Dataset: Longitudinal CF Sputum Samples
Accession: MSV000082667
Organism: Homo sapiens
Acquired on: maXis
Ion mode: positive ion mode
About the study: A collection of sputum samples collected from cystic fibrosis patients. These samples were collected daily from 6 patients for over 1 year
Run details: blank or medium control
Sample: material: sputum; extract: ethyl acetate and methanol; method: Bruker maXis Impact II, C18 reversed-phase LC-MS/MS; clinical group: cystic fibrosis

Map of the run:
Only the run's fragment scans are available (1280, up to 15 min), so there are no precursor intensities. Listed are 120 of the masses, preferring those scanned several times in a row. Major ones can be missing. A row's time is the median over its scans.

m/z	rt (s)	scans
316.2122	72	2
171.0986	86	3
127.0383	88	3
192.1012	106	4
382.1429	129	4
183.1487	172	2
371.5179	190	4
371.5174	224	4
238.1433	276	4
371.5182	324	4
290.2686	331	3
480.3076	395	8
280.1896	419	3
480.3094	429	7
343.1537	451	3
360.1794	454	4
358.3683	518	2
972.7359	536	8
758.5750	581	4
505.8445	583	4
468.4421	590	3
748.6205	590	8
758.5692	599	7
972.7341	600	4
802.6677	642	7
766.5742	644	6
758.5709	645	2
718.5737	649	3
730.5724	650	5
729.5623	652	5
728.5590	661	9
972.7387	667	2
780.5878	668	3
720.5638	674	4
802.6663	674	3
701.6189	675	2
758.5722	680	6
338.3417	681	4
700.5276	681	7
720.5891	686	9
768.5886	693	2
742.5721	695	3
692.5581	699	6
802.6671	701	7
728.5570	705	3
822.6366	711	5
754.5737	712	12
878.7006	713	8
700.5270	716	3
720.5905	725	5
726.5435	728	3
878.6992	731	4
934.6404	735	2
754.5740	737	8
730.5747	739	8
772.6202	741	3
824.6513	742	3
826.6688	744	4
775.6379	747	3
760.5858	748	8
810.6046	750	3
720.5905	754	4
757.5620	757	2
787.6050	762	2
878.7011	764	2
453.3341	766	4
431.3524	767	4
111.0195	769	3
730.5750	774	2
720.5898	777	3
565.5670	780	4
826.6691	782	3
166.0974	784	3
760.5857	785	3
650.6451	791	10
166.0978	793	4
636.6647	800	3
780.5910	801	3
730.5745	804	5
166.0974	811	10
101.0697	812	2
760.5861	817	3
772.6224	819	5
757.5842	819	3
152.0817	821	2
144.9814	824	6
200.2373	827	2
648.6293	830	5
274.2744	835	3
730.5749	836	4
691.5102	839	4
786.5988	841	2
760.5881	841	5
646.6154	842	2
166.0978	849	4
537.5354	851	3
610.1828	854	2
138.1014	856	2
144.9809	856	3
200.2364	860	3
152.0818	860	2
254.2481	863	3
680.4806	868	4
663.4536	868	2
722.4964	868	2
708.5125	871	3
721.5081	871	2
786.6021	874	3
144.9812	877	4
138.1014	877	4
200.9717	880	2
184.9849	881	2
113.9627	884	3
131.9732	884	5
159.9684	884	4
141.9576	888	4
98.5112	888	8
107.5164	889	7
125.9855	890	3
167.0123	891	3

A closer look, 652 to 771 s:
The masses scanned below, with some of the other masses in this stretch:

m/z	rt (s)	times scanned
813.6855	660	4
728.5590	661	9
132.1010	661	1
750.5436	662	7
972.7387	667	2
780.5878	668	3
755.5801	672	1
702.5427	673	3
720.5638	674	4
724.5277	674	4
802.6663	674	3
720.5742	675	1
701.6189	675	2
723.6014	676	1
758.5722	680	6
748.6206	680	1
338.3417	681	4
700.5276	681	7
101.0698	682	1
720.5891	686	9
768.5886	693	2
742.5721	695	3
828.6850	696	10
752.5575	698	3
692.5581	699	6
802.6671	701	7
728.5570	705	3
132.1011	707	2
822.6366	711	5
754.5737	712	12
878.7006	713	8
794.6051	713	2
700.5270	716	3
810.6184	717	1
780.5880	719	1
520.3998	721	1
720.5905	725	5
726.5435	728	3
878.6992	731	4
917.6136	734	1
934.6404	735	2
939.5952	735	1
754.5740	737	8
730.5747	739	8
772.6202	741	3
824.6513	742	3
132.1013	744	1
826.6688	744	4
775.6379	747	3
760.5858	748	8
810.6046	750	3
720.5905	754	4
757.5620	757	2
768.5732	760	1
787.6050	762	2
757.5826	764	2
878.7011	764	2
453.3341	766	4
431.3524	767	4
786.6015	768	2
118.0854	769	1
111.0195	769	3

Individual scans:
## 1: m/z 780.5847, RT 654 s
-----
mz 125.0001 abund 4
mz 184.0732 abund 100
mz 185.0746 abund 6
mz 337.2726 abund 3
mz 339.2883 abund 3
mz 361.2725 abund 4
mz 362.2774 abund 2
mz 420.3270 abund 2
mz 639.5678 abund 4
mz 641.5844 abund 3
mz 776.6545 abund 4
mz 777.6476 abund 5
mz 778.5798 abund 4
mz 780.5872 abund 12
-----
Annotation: Ion formula probably C45H83NO7P+. A better scan would help confirm this.
Annotated peaks:
639.5678 = C43H75O3+

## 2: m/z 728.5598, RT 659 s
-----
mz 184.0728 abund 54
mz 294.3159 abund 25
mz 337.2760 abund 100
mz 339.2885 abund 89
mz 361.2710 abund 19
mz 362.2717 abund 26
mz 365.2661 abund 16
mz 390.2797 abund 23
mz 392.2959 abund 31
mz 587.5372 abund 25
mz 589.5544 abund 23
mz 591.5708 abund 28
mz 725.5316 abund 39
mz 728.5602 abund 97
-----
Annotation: Ion formula probably C41H79NO7P+. Class: Glycerophospholipids.
Annotated peaks:
294.3159 = C20H40N+
339.2885 = C21H39O3+
361.2710 = C23H37O3+
365.2661 = C22H37O4+
390.2797 = C27H36NO+
587.5372 = C39H71O3+
589.5544 = C39H73O3+
591.5708 = C39H75O3+
728.5602 = C41H79NO7P+ precursor

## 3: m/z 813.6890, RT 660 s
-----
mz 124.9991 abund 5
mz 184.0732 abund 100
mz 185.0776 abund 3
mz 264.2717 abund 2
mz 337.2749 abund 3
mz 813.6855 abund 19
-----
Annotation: Probably SM 42:2;O2, C47H93N2O6P, as [M+H]+. A better scan would help confirm this.

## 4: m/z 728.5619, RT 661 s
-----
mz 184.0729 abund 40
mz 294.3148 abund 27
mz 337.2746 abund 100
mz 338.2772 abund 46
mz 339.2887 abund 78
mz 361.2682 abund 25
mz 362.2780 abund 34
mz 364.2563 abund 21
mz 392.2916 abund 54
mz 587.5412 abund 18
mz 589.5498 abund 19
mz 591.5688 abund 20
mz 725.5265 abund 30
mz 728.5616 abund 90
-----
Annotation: Ion formula probably C41H79NO7P+. Class: Glycerophospholipids.
Annotated peaks:
294.3148 = C20H40N+
337.2746 = C21H37O3+
339.2887 = C21H39O3+
362.2780 = C19H41NO3P+
587.5412 = C39H71O3+
591.5688 = C39H75O3+
728.5616 = C41H79NO7P+ precursor

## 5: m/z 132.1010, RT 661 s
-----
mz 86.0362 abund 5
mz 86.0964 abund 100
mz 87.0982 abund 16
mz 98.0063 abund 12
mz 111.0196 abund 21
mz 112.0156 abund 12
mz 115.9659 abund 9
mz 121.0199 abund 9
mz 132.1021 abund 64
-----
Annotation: Neutral losses: CH2O2 to 86.0964. Ranked ion formulas (unconfirmed): C6H14NO2+, score 0.23.

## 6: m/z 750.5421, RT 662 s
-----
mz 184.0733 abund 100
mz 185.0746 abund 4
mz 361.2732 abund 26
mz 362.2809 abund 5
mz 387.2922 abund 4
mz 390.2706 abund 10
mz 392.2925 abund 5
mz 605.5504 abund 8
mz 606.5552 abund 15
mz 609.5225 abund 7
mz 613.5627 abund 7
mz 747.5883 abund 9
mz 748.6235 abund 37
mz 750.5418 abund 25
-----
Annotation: The ion is C43H77NO7P+.
Annotated peaks:
361.2732 = C23H37O3+
605.5504 = C39H73O4+
606.5552 = C42H72NO+
609.5225 = C41H69O3+
750.5418 = C43H77NO7P+ precursor

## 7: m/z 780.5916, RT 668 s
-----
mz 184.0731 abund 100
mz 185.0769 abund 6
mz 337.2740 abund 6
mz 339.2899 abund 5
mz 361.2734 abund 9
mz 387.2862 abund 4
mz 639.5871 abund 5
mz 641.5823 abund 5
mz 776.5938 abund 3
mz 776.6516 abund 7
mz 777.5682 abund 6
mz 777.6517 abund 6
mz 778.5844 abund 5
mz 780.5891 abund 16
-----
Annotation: Ion formula probably C45H83NO7P+. Class: Glycerophospholipids.
Annotated peaks:
337.2740 = C21H37O3+
339.2899 = C21H39O3+
361.2734 = C23H37O3+
780.5891 = C45H83NO7P+ precursor

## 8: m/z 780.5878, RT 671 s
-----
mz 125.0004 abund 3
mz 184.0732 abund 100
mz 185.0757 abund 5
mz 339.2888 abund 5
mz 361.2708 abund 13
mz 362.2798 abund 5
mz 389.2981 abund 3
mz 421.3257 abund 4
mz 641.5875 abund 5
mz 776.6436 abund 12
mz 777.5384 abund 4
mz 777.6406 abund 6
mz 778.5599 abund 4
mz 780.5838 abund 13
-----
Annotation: Ion formula probably C45H83NO7P+. Class: Glycerophospholipids.
Annotated peaks:
339.2888 = C21H39O3+
361.2708 = C23H37O3+
362.2798 = C19H41NO3P+
641.5875 = C43H77O3+
780.5838 = C45H83NO7P+ precursor

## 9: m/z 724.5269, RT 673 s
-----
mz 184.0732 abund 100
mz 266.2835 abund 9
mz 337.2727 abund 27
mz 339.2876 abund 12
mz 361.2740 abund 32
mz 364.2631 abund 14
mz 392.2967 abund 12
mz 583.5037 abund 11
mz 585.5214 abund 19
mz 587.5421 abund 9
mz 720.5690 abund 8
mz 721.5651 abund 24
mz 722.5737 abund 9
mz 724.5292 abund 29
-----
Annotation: The ion is C39H76NNaO7P+. This ion alone may not settle the call.
Annotated peaks:
266.2835 = C18H36N+
361.2740 = C23H37O3+
583.5037 = C37H68NaO3+
585.5214 = C37H70NaO3+
724.5292 = C39H76NNaO7P+ precursor

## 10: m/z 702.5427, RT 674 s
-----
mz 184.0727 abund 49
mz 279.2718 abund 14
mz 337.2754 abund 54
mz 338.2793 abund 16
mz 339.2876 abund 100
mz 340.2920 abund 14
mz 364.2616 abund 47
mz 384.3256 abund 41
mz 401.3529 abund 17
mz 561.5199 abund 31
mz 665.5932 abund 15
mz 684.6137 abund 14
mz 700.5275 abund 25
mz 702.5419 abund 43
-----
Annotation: Ion formula probably C39H77NO7P+.
Annotated peaks:
339.2876 = C21H39O3+
384.3256 = C26H42NO+
561.5199 = C37H69O3+
702.5419 = C39H77NO7P+ precursor

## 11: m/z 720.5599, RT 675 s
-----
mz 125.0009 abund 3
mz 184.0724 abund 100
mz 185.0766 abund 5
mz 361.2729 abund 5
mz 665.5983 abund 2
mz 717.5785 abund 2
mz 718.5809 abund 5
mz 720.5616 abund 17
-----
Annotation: Lipid PC 31:0 (C39H78NO8P, [M+H]+); chains and positions are not fixed.
Annotated peaks:
361.2729 = C23H37O3+

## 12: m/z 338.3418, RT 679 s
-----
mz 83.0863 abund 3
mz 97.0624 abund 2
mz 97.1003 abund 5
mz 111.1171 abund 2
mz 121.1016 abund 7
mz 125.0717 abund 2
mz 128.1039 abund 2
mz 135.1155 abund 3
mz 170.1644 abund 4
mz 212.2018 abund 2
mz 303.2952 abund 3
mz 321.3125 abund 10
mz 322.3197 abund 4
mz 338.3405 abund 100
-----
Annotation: Ion formula probably C22H44NO+.

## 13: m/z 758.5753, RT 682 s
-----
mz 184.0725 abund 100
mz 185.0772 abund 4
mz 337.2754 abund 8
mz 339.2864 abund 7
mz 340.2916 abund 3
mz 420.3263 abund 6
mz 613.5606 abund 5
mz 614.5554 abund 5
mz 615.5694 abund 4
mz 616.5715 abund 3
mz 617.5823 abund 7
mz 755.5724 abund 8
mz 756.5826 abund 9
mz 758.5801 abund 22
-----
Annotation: Probably PC 34:2, C42H80NO8P, as [M+H]+. A better scan would help confirm this.
Annotated peaks:
339.2864 = C21H39O3+
420.3263 = C22H47NO4P+
615.5694 = C41H75O3+

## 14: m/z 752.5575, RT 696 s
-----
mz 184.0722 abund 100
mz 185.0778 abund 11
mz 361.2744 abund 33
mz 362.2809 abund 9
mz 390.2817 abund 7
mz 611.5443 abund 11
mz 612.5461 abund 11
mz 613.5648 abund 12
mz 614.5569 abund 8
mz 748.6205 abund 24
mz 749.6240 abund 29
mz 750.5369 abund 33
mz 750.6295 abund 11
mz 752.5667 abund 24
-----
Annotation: Ion formula probably C43H79NO7P+.
Annotated peaks:
361.2744 = C23H37O3+
612.5461 = C37H75NO3P+

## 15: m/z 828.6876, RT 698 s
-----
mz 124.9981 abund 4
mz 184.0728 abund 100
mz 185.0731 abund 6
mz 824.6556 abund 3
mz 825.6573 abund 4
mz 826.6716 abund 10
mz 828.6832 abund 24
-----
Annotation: Ion formula probably C48H95NO7P+.
Annotated peaks:
124.9981 = C2H6O4P+
828.6832 = C48H95NO7P+ precursor

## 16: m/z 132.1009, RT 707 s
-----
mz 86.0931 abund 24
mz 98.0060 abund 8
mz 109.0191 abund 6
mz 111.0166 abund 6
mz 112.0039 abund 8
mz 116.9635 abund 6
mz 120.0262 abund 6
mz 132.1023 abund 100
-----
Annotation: Ion formula probably C6H14NO2+.

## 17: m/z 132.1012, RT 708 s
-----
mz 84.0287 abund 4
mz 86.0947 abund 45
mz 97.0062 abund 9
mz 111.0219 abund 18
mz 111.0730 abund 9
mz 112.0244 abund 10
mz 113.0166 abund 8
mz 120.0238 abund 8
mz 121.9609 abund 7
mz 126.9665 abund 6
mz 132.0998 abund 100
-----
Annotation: Neutral losses: CH2O2 to 86.0947.

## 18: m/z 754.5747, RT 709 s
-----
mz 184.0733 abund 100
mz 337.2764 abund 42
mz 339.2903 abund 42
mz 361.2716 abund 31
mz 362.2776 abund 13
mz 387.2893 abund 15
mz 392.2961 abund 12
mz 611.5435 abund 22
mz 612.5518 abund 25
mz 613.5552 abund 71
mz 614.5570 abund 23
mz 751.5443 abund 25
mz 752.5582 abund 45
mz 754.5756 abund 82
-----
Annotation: Ion formula probably C43H81NO7P+.
Annotated peaks:
339.2903 = C21H39O3+
361.2716 = C23H37O3+
387.2893 = C25H39O3+
611.5435 = C41H71O3+
613.5552 = C41H73O3+
754.5756 = C43H81NO7P+ precursor

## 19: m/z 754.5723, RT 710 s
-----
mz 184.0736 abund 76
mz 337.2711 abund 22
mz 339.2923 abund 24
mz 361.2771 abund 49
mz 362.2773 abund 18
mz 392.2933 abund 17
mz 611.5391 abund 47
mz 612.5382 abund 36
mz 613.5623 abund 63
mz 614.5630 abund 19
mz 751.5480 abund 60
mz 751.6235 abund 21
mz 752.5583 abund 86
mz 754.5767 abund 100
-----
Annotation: Ion formula probably C43H81NO7P+. Class: Glycerophospholipids.
Annotated peaks:
337.2711 = C21H37O3+
611.5391 = C41H71O3+
754.5767 = C43H81NO7P+ precursor

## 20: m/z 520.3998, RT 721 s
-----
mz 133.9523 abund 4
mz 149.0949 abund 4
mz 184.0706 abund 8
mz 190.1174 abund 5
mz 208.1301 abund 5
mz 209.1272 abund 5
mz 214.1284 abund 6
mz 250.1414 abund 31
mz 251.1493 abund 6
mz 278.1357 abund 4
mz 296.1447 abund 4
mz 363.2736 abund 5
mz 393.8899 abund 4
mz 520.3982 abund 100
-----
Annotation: Not annotated.

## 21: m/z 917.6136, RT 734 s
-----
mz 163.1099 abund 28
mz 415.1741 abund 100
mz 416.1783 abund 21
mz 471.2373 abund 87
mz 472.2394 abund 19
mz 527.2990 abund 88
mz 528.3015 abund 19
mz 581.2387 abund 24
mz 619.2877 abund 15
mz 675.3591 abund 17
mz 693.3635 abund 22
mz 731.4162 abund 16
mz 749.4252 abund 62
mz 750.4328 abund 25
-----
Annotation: [M+H]+ of C56H84O10; best candidate, uncertain: CC(C)(C)c1cc(CCC(=O)OCC(CO)(COC(=O)CCc2cc(C(C)(C)C)c(O)c(C(C)(C)C)c2)COC(=O)CCc2cc(C(C)(C)C)c(O)c(C(C)(C)C)c2)cc(C(C)(C)C)c1O.
Annotated peaks:
163.1099 = C11H15O+
415.1741 = C23H27O7+
471.2373 = C27H35O7+
527.2990 = C31H43O7+
581.2387 = C32H37O10+
619.2877 = C36H43O9+
693.3635 = C40H53O10+
731.4162 = C44H59O9+
749.4252 = C44H61O10+
Chance of each structure for C56H84O10 [M+H]+:
CC(C)(C)c1cc(CCC(=O)OCC(CO)(COC(=O)CCc2cc(C(C)(C)C)c(O)c(C(C)(C)C)c2)COC(=O)CCc2cc(C(C)(C)C)c(O)c(C(C)(C)C)c2)cc(C(C)(C)C)c1O, p=0.65
other, p=0.35

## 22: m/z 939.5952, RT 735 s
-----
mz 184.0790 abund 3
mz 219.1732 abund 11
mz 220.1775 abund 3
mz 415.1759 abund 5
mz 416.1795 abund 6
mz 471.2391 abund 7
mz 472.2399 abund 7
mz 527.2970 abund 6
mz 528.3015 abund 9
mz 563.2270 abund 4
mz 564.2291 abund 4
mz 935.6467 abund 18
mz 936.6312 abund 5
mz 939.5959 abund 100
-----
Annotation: Comes out with scan 21, and together they fit one molecule, C56H84O10, as [M+H]+ there and [M+Na]+ here. That would make the ion C56H84NaO10+.
Annotated peaks:
415.1759 = C23H27O7+
471.2391 = C27H35O7+
939.5959 = C56H84NaO10+ precursor

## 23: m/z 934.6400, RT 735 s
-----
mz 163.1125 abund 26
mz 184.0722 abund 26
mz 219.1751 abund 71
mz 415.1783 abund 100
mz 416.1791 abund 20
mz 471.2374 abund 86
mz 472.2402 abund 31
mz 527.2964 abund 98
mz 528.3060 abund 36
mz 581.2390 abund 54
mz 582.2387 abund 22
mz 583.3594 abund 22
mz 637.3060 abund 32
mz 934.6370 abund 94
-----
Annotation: Elutes with scan 21, and together they fit one molecule, C56H84O10, as [M+H]+ there and [M+NH4]+ here. The ion is then C56H88NO10+.
Annotated peaks:
163.1125 = C11H15O+
219.1751 = C15H23O+
471.2374 = C27H35O7+
527.2964 = C31H43O7+
581.2390 = C32H37O10+
583.3594 = C35H51O7+
934.6370 = C56H88NO10+ precursor

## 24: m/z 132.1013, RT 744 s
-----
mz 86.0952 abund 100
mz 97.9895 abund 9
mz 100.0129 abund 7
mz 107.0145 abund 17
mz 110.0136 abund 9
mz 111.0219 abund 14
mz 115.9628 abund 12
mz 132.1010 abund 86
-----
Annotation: [M+H]+ of C6H13NO2; a weak lead is Leucine, CC(C)CC(N)C(=O)O or something close to it.
Annotated peaks:
86.0952 = C5H12N+ (loss of CH2O2)
132.1010 = C6H14NO2+ precursor

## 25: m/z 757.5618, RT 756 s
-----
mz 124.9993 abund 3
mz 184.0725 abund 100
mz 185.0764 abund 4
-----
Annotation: A weak lead: PC 34:3, C42H78NO8P, [M+H]+. What was isolated is the M+1 isotope of that ion.

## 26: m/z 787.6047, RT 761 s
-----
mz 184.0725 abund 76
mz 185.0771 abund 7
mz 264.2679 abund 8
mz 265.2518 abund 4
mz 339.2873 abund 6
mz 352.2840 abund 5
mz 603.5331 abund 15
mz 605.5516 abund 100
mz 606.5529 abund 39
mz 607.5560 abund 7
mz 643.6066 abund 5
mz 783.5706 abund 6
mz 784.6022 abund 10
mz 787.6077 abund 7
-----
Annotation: Ion formula probably C44H85NO8P+. What was isolated is the M+1 isotope of that ion.

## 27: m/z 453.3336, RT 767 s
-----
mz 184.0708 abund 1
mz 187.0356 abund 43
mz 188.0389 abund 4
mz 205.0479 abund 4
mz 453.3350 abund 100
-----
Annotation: Ion formula probably C28H46NaO3+.
Annotated peaks:
187.0356 = C9H8NaO3+
453.3350 = C28H46NaO3+ precursor
Chance of each structure for C28H46O3 [M+Na]+:
Cc1c(O)cc2c(c1C=O)OC(C)(CCCC(C)CCCC(C)CCCC(C)C)CC2, p=0.11
Cc1cc(O)c(C=O)c2c1OC(C)(CCCC(C)CCCC(C)CCCC(C)C)CC2, p=0.10
CC(=O)c1c(O)ccc2c1OC(C)(CCCC(C)CCCC(C)CCCC(C)C)CC2, p=0.06
CC(=O)c1cc2c(cc1O)OC(C)(CCCC(C)CCCC(C)CCCC(C)C)CC2, p=0.04
other, p=0.69

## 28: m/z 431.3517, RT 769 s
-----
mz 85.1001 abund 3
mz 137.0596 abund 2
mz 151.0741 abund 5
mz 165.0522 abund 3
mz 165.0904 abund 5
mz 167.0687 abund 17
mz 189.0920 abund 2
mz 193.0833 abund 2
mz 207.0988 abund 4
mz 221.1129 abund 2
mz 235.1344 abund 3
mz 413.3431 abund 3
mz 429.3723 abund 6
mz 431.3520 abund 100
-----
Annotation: Ion formula probably C28H47O3+.
Annotated peaks:
85.1001 = C6H13+
137.0596 = C8H9O2+
151.0741 = C9H11O2+
165.0904 = C10H13O2+
167.0687 = C9H11O3+
189.0920 = C12H13O2+
235.1344 = C14H19O3+
413.3431 = C28H45O2+ (loss of H2O)
431.3520 = C28H47O3+ precursor

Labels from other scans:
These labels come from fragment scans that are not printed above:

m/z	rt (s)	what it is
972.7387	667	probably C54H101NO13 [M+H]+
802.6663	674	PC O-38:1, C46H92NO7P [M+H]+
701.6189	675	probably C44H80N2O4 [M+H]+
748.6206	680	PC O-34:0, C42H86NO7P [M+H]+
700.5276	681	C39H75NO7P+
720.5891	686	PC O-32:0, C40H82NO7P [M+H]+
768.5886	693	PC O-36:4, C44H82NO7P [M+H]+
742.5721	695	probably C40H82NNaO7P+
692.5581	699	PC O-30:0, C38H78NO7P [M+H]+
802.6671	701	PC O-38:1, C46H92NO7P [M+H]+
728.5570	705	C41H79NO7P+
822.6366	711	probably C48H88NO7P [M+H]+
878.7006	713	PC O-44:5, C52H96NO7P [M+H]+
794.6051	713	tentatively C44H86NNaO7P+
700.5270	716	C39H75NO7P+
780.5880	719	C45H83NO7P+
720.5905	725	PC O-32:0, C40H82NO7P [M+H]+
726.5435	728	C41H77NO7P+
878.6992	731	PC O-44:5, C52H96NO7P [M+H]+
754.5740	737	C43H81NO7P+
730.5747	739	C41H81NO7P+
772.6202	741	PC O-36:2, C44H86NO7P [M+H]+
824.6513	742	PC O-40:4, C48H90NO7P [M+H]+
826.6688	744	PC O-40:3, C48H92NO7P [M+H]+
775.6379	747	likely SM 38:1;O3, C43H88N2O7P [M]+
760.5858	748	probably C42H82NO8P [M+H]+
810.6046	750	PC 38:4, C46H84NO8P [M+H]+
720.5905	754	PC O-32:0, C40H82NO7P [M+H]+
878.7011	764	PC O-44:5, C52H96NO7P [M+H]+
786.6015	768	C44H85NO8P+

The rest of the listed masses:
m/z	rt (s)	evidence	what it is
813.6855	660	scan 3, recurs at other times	likely SM 42:2;O2, C47H93N2O6P [M+H]+ (perhaps background, or a peak's tail)
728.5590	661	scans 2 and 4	tentatively C41H79NO7P+
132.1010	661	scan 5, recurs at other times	not assigned (perhaps background, or a peak's tail)
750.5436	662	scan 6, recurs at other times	C43H77NO7P+ (perhaps background, or a peak's tail)
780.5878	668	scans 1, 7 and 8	tentatively C45H83NO7P+
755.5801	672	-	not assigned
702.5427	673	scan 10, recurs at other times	tentatively C39H77NO7P+ (perhaps background, or a peak's tail)
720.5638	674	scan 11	PC 31:0, C39H78NO8P [M+H]+
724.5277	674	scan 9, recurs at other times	probably C39H76NNaO7P+ (perhaps background, or a peak's tail)
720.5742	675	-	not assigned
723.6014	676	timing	probably [M+Na]+ of the molecule that gives 701.6189 (C44H80N2O4)
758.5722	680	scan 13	likely PC 34:2, C42H80NO8P [M+H]+
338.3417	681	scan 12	tentatively C22H44NO+
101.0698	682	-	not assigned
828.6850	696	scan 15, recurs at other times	tentatively C48H95NO7P+ (perhaps background, or a peak's tail)
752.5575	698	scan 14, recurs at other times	tentatively C43H79NO7P+ (perhaps background, or a peak's tail)
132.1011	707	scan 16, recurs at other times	tentatively C6H14NO2+ (perhaps background, or a peak's tail)
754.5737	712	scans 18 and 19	tentatively C43H81NO7P+
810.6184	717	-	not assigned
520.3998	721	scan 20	not assigned
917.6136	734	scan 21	tentatively CC(C)(C)c1cc(CCC(=O)OCC(CO)(COC(=O)CCc2cc(C(C)(C)C)c(O)c(C(C)(C)C)c2)COC(=O)CCc2cc(C(C)(C)C)c(O)c(C(C)(C)C)c2)cc(C(C)(C)C)c1O, C56H84O10 [M+H]+, usually a lab contaminant
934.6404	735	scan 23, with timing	probably [M+NH4]+ of the molecule that gives 917.6136 (C56H84O10), usually a lab contaminant
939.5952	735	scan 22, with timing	probably [M+Na]+ of the molecule that gives 917.6136 (C56H84O10), usually a lab contaminant
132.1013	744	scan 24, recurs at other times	tentatively Leucine or an isomer, C6H13NO2 [M+H]+ (perhaps background, or a peak's tail)
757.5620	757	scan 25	perhaps an isotope peak of C42H79NO8P+
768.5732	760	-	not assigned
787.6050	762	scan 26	perhaps an isotope peak of C44H85NO8P+
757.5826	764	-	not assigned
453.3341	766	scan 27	tentatively C28H46NaO3+
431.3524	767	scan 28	tentatively C28H47O3+
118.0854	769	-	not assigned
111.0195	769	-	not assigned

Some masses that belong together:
- At 675 s, 2 masses probably come from one molecule, C44H80N2O4: 701.6189 [M+H]+ and 723.6014 [M+Na]+.
- At 734 s, 3 masses probably come from one molecule, tentatively CC(C)(C)c1cc(CCC(=O)OCC(CO)(COC(=O)CCc2cc(C(C)(C)C)c(O)c(C(C)(C)C)c2)COC(=O)CCc2cc(C(C)(C)C)c(O)c(C(C)(C)C)c2)cc(C(C)(C)C)c1O (C56H84O10), usually a lab contaminant: 917.6136 [M+H]+, 939.5952 [M+Na]+ and 934.6404 [M+NH4]+.